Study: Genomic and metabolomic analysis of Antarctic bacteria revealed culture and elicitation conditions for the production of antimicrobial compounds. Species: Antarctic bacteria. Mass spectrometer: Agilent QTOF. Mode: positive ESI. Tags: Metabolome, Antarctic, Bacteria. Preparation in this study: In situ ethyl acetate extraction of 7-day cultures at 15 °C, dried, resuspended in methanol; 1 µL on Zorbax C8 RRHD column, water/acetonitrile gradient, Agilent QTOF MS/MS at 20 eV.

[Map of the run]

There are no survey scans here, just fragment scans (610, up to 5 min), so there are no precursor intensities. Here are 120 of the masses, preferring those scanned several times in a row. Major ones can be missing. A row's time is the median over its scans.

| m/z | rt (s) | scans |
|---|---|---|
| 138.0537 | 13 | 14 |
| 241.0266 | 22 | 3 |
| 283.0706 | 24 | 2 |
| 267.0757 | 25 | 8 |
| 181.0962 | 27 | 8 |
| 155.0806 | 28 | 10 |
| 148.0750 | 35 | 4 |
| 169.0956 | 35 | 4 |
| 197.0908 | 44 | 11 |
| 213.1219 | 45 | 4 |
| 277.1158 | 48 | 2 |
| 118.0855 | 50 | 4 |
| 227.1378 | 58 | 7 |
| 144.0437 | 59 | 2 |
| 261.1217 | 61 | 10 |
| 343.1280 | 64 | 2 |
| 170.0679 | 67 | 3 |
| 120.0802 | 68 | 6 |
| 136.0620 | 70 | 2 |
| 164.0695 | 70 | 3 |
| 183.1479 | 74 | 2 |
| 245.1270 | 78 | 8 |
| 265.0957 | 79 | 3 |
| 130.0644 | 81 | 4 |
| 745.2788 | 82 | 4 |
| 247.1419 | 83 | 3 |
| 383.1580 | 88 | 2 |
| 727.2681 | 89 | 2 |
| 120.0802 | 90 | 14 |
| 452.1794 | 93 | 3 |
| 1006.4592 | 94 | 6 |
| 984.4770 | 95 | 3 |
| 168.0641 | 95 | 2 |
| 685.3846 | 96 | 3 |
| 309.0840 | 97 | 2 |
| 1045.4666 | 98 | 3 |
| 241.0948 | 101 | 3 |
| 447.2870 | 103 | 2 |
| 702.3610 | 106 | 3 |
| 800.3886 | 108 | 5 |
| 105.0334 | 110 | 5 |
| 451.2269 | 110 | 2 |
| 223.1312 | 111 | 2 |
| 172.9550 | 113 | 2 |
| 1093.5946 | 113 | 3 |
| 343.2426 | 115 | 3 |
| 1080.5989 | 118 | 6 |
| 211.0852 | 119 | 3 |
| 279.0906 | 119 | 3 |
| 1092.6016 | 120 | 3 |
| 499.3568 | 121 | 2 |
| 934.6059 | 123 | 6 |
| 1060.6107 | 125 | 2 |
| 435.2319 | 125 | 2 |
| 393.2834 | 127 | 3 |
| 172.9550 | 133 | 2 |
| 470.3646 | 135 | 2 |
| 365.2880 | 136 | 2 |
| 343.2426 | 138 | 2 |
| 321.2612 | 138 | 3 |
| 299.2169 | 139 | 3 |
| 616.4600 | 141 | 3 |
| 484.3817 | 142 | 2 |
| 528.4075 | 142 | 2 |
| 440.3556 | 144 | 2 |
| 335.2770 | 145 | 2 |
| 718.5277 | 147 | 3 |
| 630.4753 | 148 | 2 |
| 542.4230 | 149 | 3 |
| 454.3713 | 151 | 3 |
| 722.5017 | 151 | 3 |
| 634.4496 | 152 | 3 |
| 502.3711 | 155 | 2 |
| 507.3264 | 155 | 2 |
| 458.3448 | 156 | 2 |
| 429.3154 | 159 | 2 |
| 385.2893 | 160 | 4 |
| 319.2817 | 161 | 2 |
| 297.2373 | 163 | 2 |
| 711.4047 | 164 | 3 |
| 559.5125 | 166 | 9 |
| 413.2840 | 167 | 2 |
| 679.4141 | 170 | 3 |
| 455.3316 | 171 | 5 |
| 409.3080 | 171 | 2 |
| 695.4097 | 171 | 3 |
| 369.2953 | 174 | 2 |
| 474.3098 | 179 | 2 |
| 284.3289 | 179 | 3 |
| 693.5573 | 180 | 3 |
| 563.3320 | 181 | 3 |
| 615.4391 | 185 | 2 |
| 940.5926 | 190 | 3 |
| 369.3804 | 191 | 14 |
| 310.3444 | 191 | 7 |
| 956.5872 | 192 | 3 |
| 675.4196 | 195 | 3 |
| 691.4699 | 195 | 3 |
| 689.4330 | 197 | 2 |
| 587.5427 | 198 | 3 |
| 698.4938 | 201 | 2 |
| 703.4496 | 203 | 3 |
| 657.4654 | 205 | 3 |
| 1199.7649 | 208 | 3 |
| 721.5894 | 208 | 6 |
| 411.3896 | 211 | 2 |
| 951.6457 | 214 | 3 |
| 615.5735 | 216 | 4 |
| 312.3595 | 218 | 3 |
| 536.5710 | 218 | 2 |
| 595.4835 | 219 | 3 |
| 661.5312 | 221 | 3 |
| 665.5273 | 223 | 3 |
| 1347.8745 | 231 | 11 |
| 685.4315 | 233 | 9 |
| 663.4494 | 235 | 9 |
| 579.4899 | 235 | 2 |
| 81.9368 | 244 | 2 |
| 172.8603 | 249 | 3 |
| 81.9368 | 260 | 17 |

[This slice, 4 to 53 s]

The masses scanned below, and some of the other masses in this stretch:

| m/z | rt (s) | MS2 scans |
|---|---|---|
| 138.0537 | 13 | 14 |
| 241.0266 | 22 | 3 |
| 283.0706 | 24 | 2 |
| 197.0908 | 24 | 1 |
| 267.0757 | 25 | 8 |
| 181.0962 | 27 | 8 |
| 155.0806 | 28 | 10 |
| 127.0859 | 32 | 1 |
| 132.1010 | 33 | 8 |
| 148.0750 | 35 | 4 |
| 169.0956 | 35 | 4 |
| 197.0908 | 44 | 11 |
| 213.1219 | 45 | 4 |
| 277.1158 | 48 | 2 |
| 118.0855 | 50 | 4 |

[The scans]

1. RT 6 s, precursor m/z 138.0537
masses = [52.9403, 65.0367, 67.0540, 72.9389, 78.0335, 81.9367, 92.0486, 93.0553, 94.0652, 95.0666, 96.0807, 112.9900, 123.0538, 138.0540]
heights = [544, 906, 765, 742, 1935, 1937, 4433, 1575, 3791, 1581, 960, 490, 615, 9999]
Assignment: Ion formula C7H8NO2+; adduct and structure open. (p = 1.00). Likely class: Pyridines and derivatives.
Assigned peaks:
- 67.0540 C5H7+ (C2HNO2 lost)
- 78.0335 C5H4N+ (C2H4O2 lost)
- 92.0486 C6H6N+ (CH2O2 lost)
- 94.0652 C6H8N+ (CO2 lost)
- 138.0540 C7H8NO2+ precursor

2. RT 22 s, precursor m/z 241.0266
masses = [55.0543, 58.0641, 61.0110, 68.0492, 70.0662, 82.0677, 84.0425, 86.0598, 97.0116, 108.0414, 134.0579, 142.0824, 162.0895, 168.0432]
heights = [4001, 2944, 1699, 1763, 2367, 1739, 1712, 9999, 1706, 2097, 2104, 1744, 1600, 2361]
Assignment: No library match. Ranked ion formulas (unconfirmed): C9H9N2O4S+ 0.47. Fragments with one fitting formula: 55.0543 C4H7+.

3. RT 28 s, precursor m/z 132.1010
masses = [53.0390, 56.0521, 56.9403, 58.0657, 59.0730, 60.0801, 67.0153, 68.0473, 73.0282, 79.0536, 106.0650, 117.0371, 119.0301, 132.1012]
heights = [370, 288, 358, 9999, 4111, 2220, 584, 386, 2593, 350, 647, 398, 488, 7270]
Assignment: Ion C6H14NO2+, likely [M+H]+ of C6H13NO2; structure open. (p = 0.87).
Chance of each structure for C6H13NO2 [M+H]+:
- Beta-alanine betaine, C[N+](C)(C)CCC(=O)[O-] 0.54
- not listed 0.46
Assigned peaks:
- 58.0657 C3H8N+ (C3H6O2 lost)
- 60.0801 C3H10N+ (C3H4O2 lost)
- 73.0282 C3H5O2+ (C3H9N lost)
- 132.1012 C6H14NO2+ precursor

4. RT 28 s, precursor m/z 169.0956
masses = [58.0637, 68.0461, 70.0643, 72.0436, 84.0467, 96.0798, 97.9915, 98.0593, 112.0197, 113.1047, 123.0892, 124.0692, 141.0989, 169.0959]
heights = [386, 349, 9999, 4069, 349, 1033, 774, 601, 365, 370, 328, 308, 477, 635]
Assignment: Tentatively Cyclo(-Ala-Pro), CC1N=C(O)C2CCCN2C1=O (C8H12N2O2, [M+H]+). (p = 0.70).
Chance of each structure for C8H12N2O2 [M+H]+:
- Cyclo(-Ala-Pro), CC1N=C(O)C2CCCN2C1=O 0.70
- not listed 0.30
Assigned peaks:
- 70.0643 C4H8N+ (C4H5NO2 lost)
- 72.0436 C3H6NO+ (C5H7NO lost)
- 96.0798 C6H10N+ (C2H3NO2 lost)
- 98.0593 C5H8NO+ (C3H5NO lost)
- 169.0959 C8H13N2O2+ precursor

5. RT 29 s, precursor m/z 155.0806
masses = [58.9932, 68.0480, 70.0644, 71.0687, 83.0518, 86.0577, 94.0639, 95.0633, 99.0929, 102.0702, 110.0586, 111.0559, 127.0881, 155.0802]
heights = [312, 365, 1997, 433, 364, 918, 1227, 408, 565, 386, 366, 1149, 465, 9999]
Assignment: Ion C7H11N2O2+, likely [M+H]+ of C7H10N2O2; structure open.

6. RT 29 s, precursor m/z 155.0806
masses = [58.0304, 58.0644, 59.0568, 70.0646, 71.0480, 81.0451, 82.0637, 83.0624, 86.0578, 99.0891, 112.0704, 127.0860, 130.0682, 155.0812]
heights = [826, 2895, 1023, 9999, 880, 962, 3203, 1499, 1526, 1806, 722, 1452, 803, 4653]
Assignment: Ion formula C7H11N2O2+; adduct and structure open. (p = 0.99).
Chance of each structure for C7H10N2O2 [M+H]+:
- Cyclo-prolylglycine, O=C1NCC(=O)N2CCCC12 0.26
- not listed 0.74
Assigned peaks:
- 58.0644 C3H8N+ (C4H3NO2 lost)
- 70.0646 C4H8N+ (C3H3NO2 lost)
- 71.0480 C4H7O+ (C3H4N2O lost)
- 81.0451 C4H5N2+ (C3H6O2 lost)
- 82.0637 C5H8N+ (C2H3NO2 lost)
- 127.0860 C6H11N2O+ (CO lost)
- 155.0812 C7H11N2O2+ precursor

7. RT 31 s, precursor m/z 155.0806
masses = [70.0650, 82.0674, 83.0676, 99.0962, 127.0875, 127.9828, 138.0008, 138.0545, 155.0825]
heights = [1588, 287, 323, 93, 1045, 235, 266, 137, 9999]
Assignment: [M+H]+ of C7H10N2O2; probably Cyclo-prolylglycine, O=C1NCC(=O)N2CCCC12 or a near isomer. (p = 0.88). Likely class: Carboxylic acids and derivatives.
Assigned peaks:
- 70.0650 C4H8N+ (C3H3NO2 lost)
- 127.0875 C6H11N2O+ (CO lost)
- 138.0545 C7H8NO2+ (NH3 lost)
- 155.0825 C7H11N2O2+ precursor

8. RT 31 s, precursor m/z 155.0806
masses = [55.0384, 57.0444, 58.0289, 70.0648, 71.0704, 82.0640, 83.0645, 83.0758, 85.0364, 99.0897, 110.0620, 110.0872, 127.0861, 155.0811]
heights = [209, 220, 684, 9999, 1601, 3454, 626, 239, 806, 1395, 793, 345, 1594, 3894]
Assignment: [M+H]+ of C7H10N2O2; probably Cyclo-prolylglycine, O=C1NCC(=O)N2CCCC12 or a near isomer. (p = 0.86). Likely class: Carboxylic acids and derivatives.
Assigned peaks:
- 58.0289 C2H4NO+ (C5H7NO lost)
- 70.0648 C4H8N+ (C3H3NO2 lost)
- 82.0640 C5H8N+ (C2H3NO2 lost)
- 127.0861 C6H11N2O+ (CO lost)
- 155.0811 C7H11N2O2+ precursor

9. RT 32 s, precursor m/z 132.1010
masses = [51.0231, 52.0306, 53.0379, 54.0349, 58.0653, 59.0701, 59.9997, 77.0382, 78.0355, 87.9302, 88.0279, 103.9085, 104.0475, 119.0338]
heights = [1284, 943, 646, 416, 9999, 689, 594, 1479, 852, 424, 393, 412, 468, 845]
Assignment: Ion formula C6H14NO2+; adduct and structure open. A better scan would help confirm this. (p = 0.98).
Assigned peaks:
- 51.0231 C4H3+
- 53.0379 C4H5+
- 54.0349 C3H4N+
- 58.0653 C3H8N+ (C3H6O2 lost)

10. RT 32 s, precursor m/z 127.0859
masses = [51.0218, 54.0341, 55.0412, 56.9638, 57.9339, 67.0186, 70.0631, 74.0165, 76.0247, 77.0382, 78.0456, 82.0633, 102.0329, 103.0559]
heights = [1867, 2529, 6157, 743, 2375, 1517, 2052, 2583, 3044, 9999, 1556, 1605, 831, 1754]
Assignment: Ion formula C6H11N2O+; adduct and structure open. Possibly formed in the source.

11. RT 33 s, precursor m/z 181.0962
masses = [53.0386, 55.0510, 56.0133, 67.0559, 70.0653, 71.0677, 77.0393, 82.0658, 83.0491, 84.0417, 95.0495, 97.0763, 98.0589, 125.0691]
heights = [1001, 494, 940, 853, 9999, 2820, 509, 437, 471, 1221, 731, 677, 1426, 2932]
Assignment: Ion formula probably C9H13N2O2+. (p = 0.66).
Assigned peaks:
- 53.0386 C4H5+
- 56.0133 C2H2NO+
- 70.0653 C4H8N+
- 77.0393 C6H5+
- 82.0658 C5H8N+ (C4H5NO2 lost)
- 83.0491 C5H7O+ (C4H6N2O lost)
- 95.0495 C6H7O+ (C3H6N2O lost)
- 97.0763 C5H9N2+ (C4H4O2 lost)
- 98.0589 C5H8NO+ (C4H5NO lost)
- 125.0691 C6H9N2O+ (C3H4O lost)

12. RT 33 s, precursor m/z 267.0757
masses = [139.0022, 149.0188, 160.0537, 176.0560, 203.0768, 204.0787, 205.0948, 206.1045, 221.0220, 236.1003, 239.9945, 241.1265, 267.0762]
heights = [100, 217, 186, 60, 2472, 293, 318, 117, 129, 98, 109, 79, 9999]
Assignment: Ion formula probably C10H16N2NaO3S+. A better scan would help confirm this. (p = 0.69).
Chance of each structure for C10H16N2O3S [M+Na]+:
- Cyclo(L-Pro-OMet), C[S+]([O-])CCC1NC(=O)C2CCCN2C1=O 0.26
- not listed 0.74
Assigned peaks:
- 203.0768 C9H12N2NaO2+ (CH4OS lost)
- 205.0948 C9H14N2NaO2+ (CH2OS lost)
- 221.0220 C9H10NaO3S+ (CH6N2 lost)
- 267.0762 C10H16N2NaO3S+ precursor

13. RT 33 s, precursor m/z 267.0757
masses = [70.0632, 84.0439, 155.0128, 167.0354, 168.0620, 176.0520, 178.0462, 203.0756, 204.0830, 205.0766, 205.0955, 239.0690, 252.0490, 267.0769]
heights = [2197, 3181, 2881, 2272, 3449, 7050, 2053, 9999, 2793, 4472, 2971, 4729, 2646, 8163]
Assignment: Ion formula probably C10H16N2NaO3S+. A better scan would help confirm this. (p = 0.69).
Chance of each structure for C10H16N2O3S [M+Na]+:
- Cyclo(L-Pro-OMet), C[S+]([O-])CCC1NC(=O)C2CCCN2C1=O 0.26
- not listed 0.74
Assigned peaks:
- 70.0632 C4H8N+
- 84.0439 C4H6NO+
- 155.0128 C5H8NaO2S+
- 168.0620 C6H11NNaO3+ (C4H5NS lost)
- 176.0520 C10H10NS+
- 178.0462 C7H9NNaO3+ (C3H7NS lost)
- 205.0766 C9H14N2NaS+ (CH2O3 lost)
- 205.0955 C9H14N2NaO2+ (CH2OS lost)
- 267.0769 C10H16N2NaO3S+ precursor

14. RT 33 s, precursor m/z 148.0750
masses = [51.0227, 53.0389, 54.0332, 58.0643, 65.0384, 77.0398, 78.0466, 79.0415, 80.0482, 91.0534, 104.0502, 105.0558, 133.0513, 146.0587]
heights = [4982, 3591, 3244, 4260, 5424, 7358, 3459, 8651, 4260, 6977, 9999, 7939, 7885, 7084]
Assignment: Ion C9H10NO+, likely [M+H]+ of C9H9NO; structure open. (p = 0.79).
Assigned peaks:
- 51.0227 C4H3+ (C5H7NO lost)
- 53.0389 C4H5+ (C5H5NO lost)
- 54.0332 C3H4N+ (C6H6O lost)
- 65.0384 C5H5+ (C4H5NO lost)
- 77.0398 C6H5+ (C3H5NO lost)
- 80.0482 C5H6N+ (C4H4O lost)
- 91.0534 C7H7+ (C2H3NO lost)
- 104.0502 C7H6N+ (C2H4O lost)

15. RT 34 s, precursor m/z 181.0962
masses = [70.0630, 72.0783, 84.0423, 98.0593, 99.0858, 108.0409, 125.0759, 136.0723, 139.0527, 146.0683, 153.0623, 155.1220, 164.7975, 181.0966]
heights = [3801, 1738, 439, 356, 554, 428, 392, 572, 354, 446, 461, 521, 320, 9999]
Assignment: Ion formula C9H13N2O2+; adduct and structure open. A better scan would help confirm this.

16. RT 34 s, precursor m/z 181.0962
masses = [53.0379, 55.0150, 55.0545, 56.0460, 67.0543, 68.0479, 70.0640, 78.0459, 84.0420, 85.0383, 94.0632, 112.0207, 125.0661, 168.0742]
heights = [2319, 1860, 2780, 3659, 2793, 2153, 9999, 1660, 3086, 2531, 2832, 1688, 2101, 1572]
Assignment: Ion formula probably C9H13N2O2+. (p = 0.86).
Assigned peaks:
- 53.0379 C4H5+
- 55.0545 C4H7+
- 67.0543 C5H7+
- 68.0479 C4H6N+
- 70.0640 C4H8N+
- 85.0383 C3H5N2O+ (C6H8O lost)
- 94.0632 C6H8N+ (C3H5NO2 lost)

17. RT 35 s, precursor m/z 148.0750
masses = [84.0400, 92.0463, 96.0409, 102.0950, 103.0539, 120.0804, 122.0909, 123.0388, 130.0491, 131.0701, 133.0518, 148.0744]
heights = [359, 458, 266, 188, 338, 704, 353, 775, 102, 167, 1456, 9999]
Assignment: Ion C9H10NO+, likely [M+H]+ of C9H9NO; structure open.

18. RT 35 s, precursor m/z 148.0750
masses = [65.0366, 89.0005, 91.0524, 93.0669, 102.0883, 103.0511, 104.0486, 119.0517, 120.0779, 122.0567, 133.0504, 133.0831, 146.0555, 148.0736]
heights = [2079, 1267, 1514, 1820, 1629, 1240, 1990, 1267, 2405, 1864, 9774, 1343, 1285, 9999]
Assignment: Ion C9H10NO+, likely [M+H]+ of C9H9NO; structure open.

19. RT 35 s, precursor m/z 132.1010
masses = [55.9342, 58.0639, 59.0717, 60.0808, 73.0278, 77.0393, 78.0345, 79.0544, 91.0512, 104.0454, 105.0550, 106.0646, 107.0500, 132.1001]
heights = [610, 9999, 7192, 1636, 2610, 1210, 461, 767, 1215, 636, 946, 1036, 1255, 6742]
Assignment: Ion C6H14NO2+, likely [M+H]+ of C6H13NO2; structure open. (p = 0.88).
Chance of each structure for C6H13NO2 [M+H]+:
- Beta-alanine betaine, C[N+](C)(C)CCC(=O)[O-] 0.54
- not listed 0.46
Assigned peaks:
- 58.0639 C3H8N+ (C3H6O2 lost)
- 60.0808 C3H10N+ (C3H4O2 lost)
- 73.0278 C3H5O2+ (C3H9N lost)
- 79.0544 C6H7+ (2 H2O + NH3 lost)
- 132.1001 C6H14NO2+ precursor

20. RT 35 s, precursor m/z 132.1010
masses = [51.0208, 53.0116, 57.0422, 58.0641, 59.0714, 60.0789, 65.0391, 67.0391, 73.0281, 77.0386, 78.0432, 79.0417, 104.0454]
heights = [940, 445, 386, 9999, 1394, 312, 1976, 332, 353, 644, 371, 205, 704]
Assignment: Ion C6H14NO2+, likely [M+H]+ of C6H13NO2; structure open. (p = 0.71).
Chance of each structure:
- Alanine betaine, CC(C(=O)[O-])[N+](C)(C)C as [M+H]+ 0.29
- (2-methoxy-2-oxoethyl)-trimethylazanium, COC(=O)C[N+](C)(C)C as [M]+ 0.07
- Beta-alanine betaine, C[N+](C)(C)CCC(=O)[O-] as [M+H]+ 0.04
- (3-hydroxy-2-oxopropyl)-trimethylazanium, C[N+](C)(C)CC(=O)CO as [M]+ 0.04
- not listed 0.56
Assigned peaks:
- 58.0641 C3H8N+ (C3H6O2 lost)
- 65.0391 C5H5+

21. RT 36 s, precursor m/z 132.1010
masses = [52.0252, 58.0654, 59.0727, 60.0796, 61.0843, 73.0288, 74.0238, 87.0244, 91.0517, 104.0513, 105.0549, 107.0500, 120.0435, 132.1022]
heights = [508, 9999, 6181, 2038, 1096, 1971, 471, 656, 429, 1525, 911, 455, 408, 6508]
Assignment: Ion C6H14NO2+, likely [M+H]+ of C6H13NO2; structure open. (p = 0.87).
Chance of each structure for C6H13NO2 [M+H]+:
- Beta-alanine betaine, C[N+](C)(C)CCC(=O)[O-] 0.54
- not listed 0.46
Assigned peaks:
- 58.0654 C3H8N+ (C3H6O2 lost)
- 60.0796 C3H10N+ (C3H4O2 lost)
- 73.0288 C3H5O2+ (C3H9N lost)
- 74.0238 C2H4NO2+ (C4H10 lost)
- 132.1022 C6H14NO2+ precursor

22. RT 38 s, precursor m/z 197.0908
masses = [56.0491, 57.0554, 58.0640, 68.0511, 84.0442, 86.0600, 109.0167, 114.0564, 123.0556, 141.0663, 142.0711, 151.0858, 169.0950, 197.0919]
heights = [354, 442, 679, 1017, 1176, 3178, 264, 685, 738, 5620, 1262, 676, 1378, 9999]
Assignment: Ion formula C9H13N2O3+; adduct and structure open. (p = 0.99).
Chance of each structure:
- CC=C1NC(=O)C2CC(O)CN2C1=O as [M+H]+ (in silico) 0.11
- O=C1NC(CCO)C(=O)N2CC(O)CC12 as [M+H-H2O]+ 0.05
- not listed 0.84
Assigned peaks:
- 56.0491 C3H6N+
- 58.0640 C3H8N+
- 84.0442 C4H6NO+
- 86.0600 C4H8NO+
- 123.0556 C6H7N2O+ (C3H6O2 lost)
- 141.0663 C6H9N2O2+ (C3H4O lost)
- 151.0858 C8H11N2O+ (CH2O2 lost)
- 169.0950 C8H13N2O2+ (CO lost)
- 197.0919 C9H13N2O3+ precursor

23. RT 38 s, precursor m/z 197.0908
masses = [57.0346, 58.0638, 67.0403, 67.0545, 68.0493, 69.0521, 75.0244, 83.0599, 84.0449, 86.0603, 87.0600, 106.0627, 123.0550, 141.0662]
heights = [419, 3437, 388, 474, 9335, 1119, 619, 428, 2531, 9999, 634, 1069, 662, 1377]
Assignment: Ion C9H13N2O3+, likely [M+H]+ of C9H12N2O3; structure open. (p = 0.88).
Chance of each structure for C9H12N2O3 [M+H]+:
- C=CCN1C(=O)N2CCCC2(O)C1=O 0.04
- C=CCN1C(=O)C2CC(O)CN2C1=O (in silico) 0.03
- C=CC1NC(=O)C2CC(O)CN2C1=O (in silico) 0.03
- O=C1C2CC(O)CN2C(=O)N1C1CC1 (in silico) 0.03
- not listed 0.87
Assigned peaks:
- 57.0346 C3H5O+
- 58.0638 C3H8N+
- 67.0545 C5H7+
- 68.0493 C4H6N+
- 83.0599 C4H7N2+
- 84.0449 C4H6NO+
- 86.0603 C4H8NO+
- 123.0550 C6H7N2O+ (C3H6O2 lost)
- 141.0662 C6H9N2O2+ (C3H4O lost)

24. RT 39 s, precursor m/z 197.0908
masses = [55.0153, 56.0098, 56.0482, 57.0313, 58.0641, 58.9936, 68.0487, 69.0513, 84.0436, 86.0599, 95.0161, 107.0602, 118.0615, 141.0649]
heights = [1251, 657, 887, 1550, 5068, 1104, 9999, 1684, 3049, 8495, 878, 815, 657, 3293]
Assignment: Ion C9H13N2O3+, likely [M+H]+ of C9H12N2O3; structure open. (p = 0.88).
Chance of each structure for C9H12N2O3 [M+H]+:
- C=CCN1C(=O)N2CCCC2(O)C1=O 0.04
- C=CCN1C(=O)C2CC(O)CN2C1=O (in silico) 0.03
- C=CC1NC(=O)C2CC(O)CN2C1=O (in silico) 0.03
- O=C1C2CC(O)CN2C(=O)N1C1CC1 (in silico) 0.03
- not listed 0.87
Assigned peaks:
- 56.0482 C3H6N+
- 58.0641 C3H8N+
- 68.0487 C4H6N+
- 84.0436 C4H6NO+
- 86.0599 C4H8NO+
- 107.0602 C6H7N2+ (C3H6O3 lost)
- 141.0649 C6H9N2O2+ (C3H4O lost)

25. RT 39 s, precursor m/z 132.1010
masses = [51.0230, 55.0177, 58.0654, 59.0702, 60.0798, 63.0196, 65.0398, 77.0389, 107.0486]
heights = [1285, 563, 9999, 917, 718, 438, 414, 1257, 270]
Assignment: Ion formula C6H14NO2+; adduct and structure open. A better scan would help confirm this. (p = 0.98).
Chance of each structure:
- Alanine betaine, CC(C(=O)[O-])[N+](C)(C)C as [M+H]+ 0.30
- (2-methoxy-2-oxoethyl)-trimethylazanium, COC(=O)C[N+](C)(C)C as [M]+ 0.06
- Beta-alanine betaine, C[N+](C)(C)CCC(=O)[O-] as [M+H]+ 0.04
- (3-hydroxy-2-oxopropyl)-trimethylazanium, C[N+](C)(C)CC(=O)CO as [M]+ 0.03
- not listed 0.57
Assigned peaks:
- 51.0230 C4H3+
- 55.0177 C3H3O+
- 58.0654 C3H8N+ (C3H6O2 lost)
- 60.0798 C3H10N+ (C3H4O2 lost)
- 65.0398 C5H5+

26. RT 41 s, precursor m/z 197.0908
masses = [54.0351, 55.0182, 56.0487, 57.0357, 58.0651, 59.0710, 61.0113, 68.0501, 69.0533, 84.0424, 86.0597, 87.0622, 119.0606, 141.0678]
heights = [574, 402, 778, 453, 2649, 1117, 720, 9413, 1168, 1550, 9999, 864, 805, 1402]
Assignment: Ion C9H13N2O3+, likely [M+H]+ of C9H12N2O3; structure open. (p = 0.89).
Chance of each structure for C9H12N2O3 [M+H]+:
- C=CCN1C(=O)N2CCCC2(O)C1=O 0.04
- C=CCN1C(=O)C2CC(O)CN2C1=O (in silico) 0.03
- C=CC1NC(=O)C2CC(O)CN2C1=O (in silico) 0.03
- O=C1C2CC(O)CN2C(=O)N1C1CC1 (in silico) 0.03
- not listed 0.87
Assigned peaks:
- 54.0351 C3H4N+
- 55.0182 C3H3O+
- 56.0487 C3H6N+
- 58.0651 C3H8N+
- 68.0501 C4H6N+
- 86.0597 C4H8NO+
- 119.0606 C7H7N2+ (C2H6O3 lost)

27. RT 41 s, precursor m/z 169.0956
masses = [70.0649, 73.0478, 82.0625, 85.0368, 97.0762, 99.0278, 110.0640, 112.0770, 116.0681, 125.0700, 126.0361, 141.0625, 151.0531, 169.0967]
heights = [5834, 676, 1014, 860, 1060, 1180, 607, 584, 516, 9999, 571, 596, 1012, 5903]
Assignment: Tentatively Cyclo(-Ala-Pro), CC1N=C(O)C2CCCN2C1=O (C8H12N2O2, [M+H]+). A better scan would help confirm this. (p = 0.56).
Chance of each structure for C8H12N2O2 [M+H]+:
- Cyclo(-Ala-Pro), CC1N=C(O)C2CCCN2C1=O 0.56
- 3-methyl-1-prop-2-enylpiperazine-2,5-dione, C=CCN1CC(=O)NC(C)C1=O 0.06
- 1-cyclopropyl-3-methylpiperazine-2,5-dione, CC1NC(=O)CN(C2CC2)C1=O 0.06
- not listed 0.32
Assigned peaks:
- 70.0649 C4H8N+ (C4H5NO2 lost)
- 97.0762 C5H9N2+ (C3H4O2 lost)
- 125.0700 C6H9N2O+ (C2H4O lost)
- 169.0967 C8H13N2O2+ precursor

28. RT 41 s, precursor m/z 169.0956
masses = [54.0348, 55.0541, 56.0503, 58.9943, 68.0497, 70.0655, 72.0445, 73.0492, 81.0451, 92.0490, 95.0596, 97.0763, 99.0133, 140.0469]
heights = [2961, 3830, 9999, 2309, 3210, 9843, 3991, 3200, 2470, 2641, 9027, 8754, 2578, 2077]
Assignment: Ion formula probably C8H13N2O2+. (p = 0.58).
Assigned peaks:
- 54.0348 C3H4N+
- 55.0541 C4H7+
- 56.0503 C3H6N+
- 68.0497 C4H6N+
- 70.0655 C4H8N+ (C4H5NO2 lost)
- 72.0445 C3H6NO+ (C5H7NO lost)
- 81.0451 C4H5N2+ (C4H8O2 lost)
- 92.0490 C6H6N+ (C2H7NO2 lost)
- 95.0596 C5H7N2+ (C3H6O2 lost)
- 97.0763 C5H9N2+ (C3H4O2 lost)

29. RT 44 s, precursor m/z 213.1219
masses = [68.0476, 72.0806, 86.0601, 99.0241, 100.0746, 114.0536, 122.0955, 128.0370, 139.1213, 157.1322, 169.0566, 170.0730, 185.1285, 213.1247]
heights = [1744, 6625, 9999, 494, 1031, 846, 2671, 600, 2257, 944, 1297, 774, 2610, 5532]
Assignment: Ion C10H17N2O3+, likely [M+H]+ of C10H16N2O3; structure open. (p = 0.97).
Chance of each structure for C10H16N2O3 [M+H]+:
- CC(C)C1NC(=O)C2CC(O)CN2C1=O 0.48
- CC(C)C1NC(=O)C2C(O)CCN2C1=O 0.06
- not listed 0.46
Assigned peaks:
- 68.0476 C4H6N+
- 72.0806 C4H10N+
- 86.0601 C4H8NO+
- 100.0746 C5H10NO+
- 114.0536 C5H8NO2+ (C5H9NO lost)
- 122.0955 C8H12N+ (C2H5NO3 lost)
- 139.1213 C8H15N2+ (C2H2O3 lost)
- 157.1322 C8H17N2O+ (C2O2 lost)
- 185.1285 C9H17N2O2+ (CO lost)
- 213.1247 C10H17N2O3+ precursor

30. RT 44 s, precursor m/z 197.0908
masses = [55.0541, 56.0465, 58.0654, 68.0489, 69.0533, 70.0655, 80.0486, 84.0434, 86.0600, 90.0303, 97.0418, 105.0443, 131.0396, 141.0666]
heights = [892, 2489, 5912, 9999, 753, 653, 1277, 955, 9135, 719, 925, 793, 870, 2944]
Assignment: Ion C9H13N2O3+, likely [M+H]+ of C9H12N2O3; structure open. (p = 0.88).
Chance of each structure for C9H12N2O3 [M+H]+:
- C=CCN1C(=O)N2CCCC2(O)C1=O 0.04
- C=CCN1C(=O)C2CC(O)CN2C1=O (in silico) 0.03
- C=CC1NC(=O)C2CC(O)CN2C1=O (in silico) 0.03
- O=C1C2CC(O)CN2C(=O)N1C1CC1 (in silico) 0.03
- not listed 0.87
Assigned peaks:
- 55.0541 C4H7+
- 58.0654 C3H8N+
- 68.0489 C4H6N+
- 70.0655 C4H8N+
- 80.0486 C5H6N+
- 84.0434 C4H6NO+
- 86.0600 C4H8NO+
- 105.0443 C6H5N2+ (C3H8O3 lost)
- 141.0666 C6H9N2O2+ (C3H4O lost)

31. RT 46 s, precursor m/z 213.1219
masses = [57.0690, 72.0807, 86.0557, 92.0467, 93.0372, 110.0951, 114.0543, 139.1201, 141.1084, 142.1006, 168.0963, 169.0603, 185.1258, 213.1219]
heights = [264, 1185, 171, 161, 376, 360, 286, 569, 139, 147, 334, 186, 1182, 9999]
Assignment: Ion formula probably C10H17N2O3+.

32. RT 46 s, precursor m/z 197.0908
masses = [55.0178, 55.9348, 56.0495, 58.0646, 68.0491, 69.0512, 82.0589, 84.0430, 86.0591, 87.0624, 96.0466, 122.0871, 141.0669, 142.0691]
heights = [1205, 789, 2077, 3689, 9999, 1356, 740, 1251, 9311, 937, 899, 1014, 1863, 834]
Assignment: Ion C9H13N2O3+, likely [M+H]+ of C9H12N2O3; structure open. (p = 0.88).
Chance of each structure for C9H12N2O3 [M+H]+:
- C=CCN1C(=O)N2CCCC2(O)C1=O 0.04
- C=CCN1C(=O)C2CC(O)CN2C1=O (in silico) 0.03
- C=CC1NC(=O)C2CC(O)CN2C1=O (in silico) 0.03
- O=C1C2CC(O)CN2C(=O)N1C1CC1 (in silico) 0.03
- not listed 0.87
Assigned peaks:
- 55.0178 C3H3O+
- 56.0495 C3H6N+
- 58.0646 C3H8N+
- 68.0491 C4H6N+
- 84.0430 C4H6NO+
- 86.0591 C4H8NO+
- 141.0669 C6H9N2O2+ (C3H4O lost)

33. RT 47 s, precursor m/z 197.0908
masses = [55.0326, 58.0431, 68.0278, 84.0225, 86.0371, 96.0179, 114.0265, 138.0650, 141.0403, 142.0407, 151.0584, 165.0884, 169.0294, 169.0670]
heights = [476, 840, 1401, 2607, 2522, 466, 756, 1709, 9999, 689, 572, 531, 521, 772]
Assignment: Ion C9H13N2O3+, likely [M+H]+ of C9H12N2O3; structure open. A better scan would help confirm this. (p = 0.84)

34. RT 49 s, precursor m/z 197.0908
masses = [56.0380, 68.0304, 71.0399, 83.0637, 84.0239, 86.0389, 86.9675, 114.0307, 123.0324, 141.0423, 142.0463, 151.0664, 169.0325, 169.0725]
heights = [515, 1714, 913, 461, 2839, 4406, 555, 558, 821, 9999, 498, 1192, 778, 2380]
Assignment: Ion C9H13N2O3+, likely [M+H]+ of C9H12N2O3; structure open. A better scan would help confirm this. (p = 0.84)

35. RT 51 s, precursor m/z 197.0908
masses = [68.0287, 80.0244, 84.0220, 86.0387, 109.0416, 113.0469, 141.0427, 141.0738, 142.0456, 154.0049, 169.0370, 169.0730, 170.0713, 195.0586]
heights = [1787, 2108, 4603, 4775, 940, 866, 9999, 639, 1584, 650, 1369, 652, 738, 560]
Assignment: Ion formula probably C9H13N2O3+. A better scan would help confirm this.

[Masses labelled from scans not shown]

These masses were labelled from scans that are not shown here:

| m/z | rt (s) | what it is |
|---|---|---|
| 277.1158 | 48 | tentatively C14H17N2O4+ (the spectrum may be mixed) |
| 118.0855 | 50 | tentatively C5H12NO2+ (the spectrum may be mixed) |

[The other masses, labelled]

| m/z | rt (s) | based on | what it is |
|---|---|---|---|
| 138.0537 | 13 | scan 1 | C7H8NO2+ |
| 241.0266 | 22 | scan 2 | unassigned |
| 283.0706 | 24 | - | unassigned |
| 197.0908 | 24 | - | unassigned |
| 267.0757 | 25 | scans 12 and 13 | tentatively C10H16N2NaO3S+ |
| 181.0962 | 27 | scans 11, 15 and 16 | tentatively C9H13N2O2+ |
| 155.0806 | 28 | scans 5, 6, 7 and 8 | likely Cyclo-prolylglycine or an isomer, C7H10N2O2 [M+H]+ |
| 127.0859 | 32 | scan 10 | probably C6H11N2O+ |
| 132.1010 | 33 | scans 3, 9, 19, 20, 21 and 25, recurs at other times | probably C6H13NO2 [M+H]+ (perhaps background, or a peak's tail) |
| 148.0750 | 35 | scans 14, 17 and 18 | probably C9H9NO [M+H]+ |
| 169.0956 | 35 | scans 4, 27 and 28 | tentatively Cyclo(-Ala-Pro), C8H12N2O2 [M+H]+ |
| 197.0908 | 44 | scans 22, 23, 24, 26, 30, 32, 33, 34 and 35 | probably C9H12N2O3 [M+H]+ |
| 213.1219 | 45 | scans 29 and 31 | probably C10H16N2O3 [M+H]+ |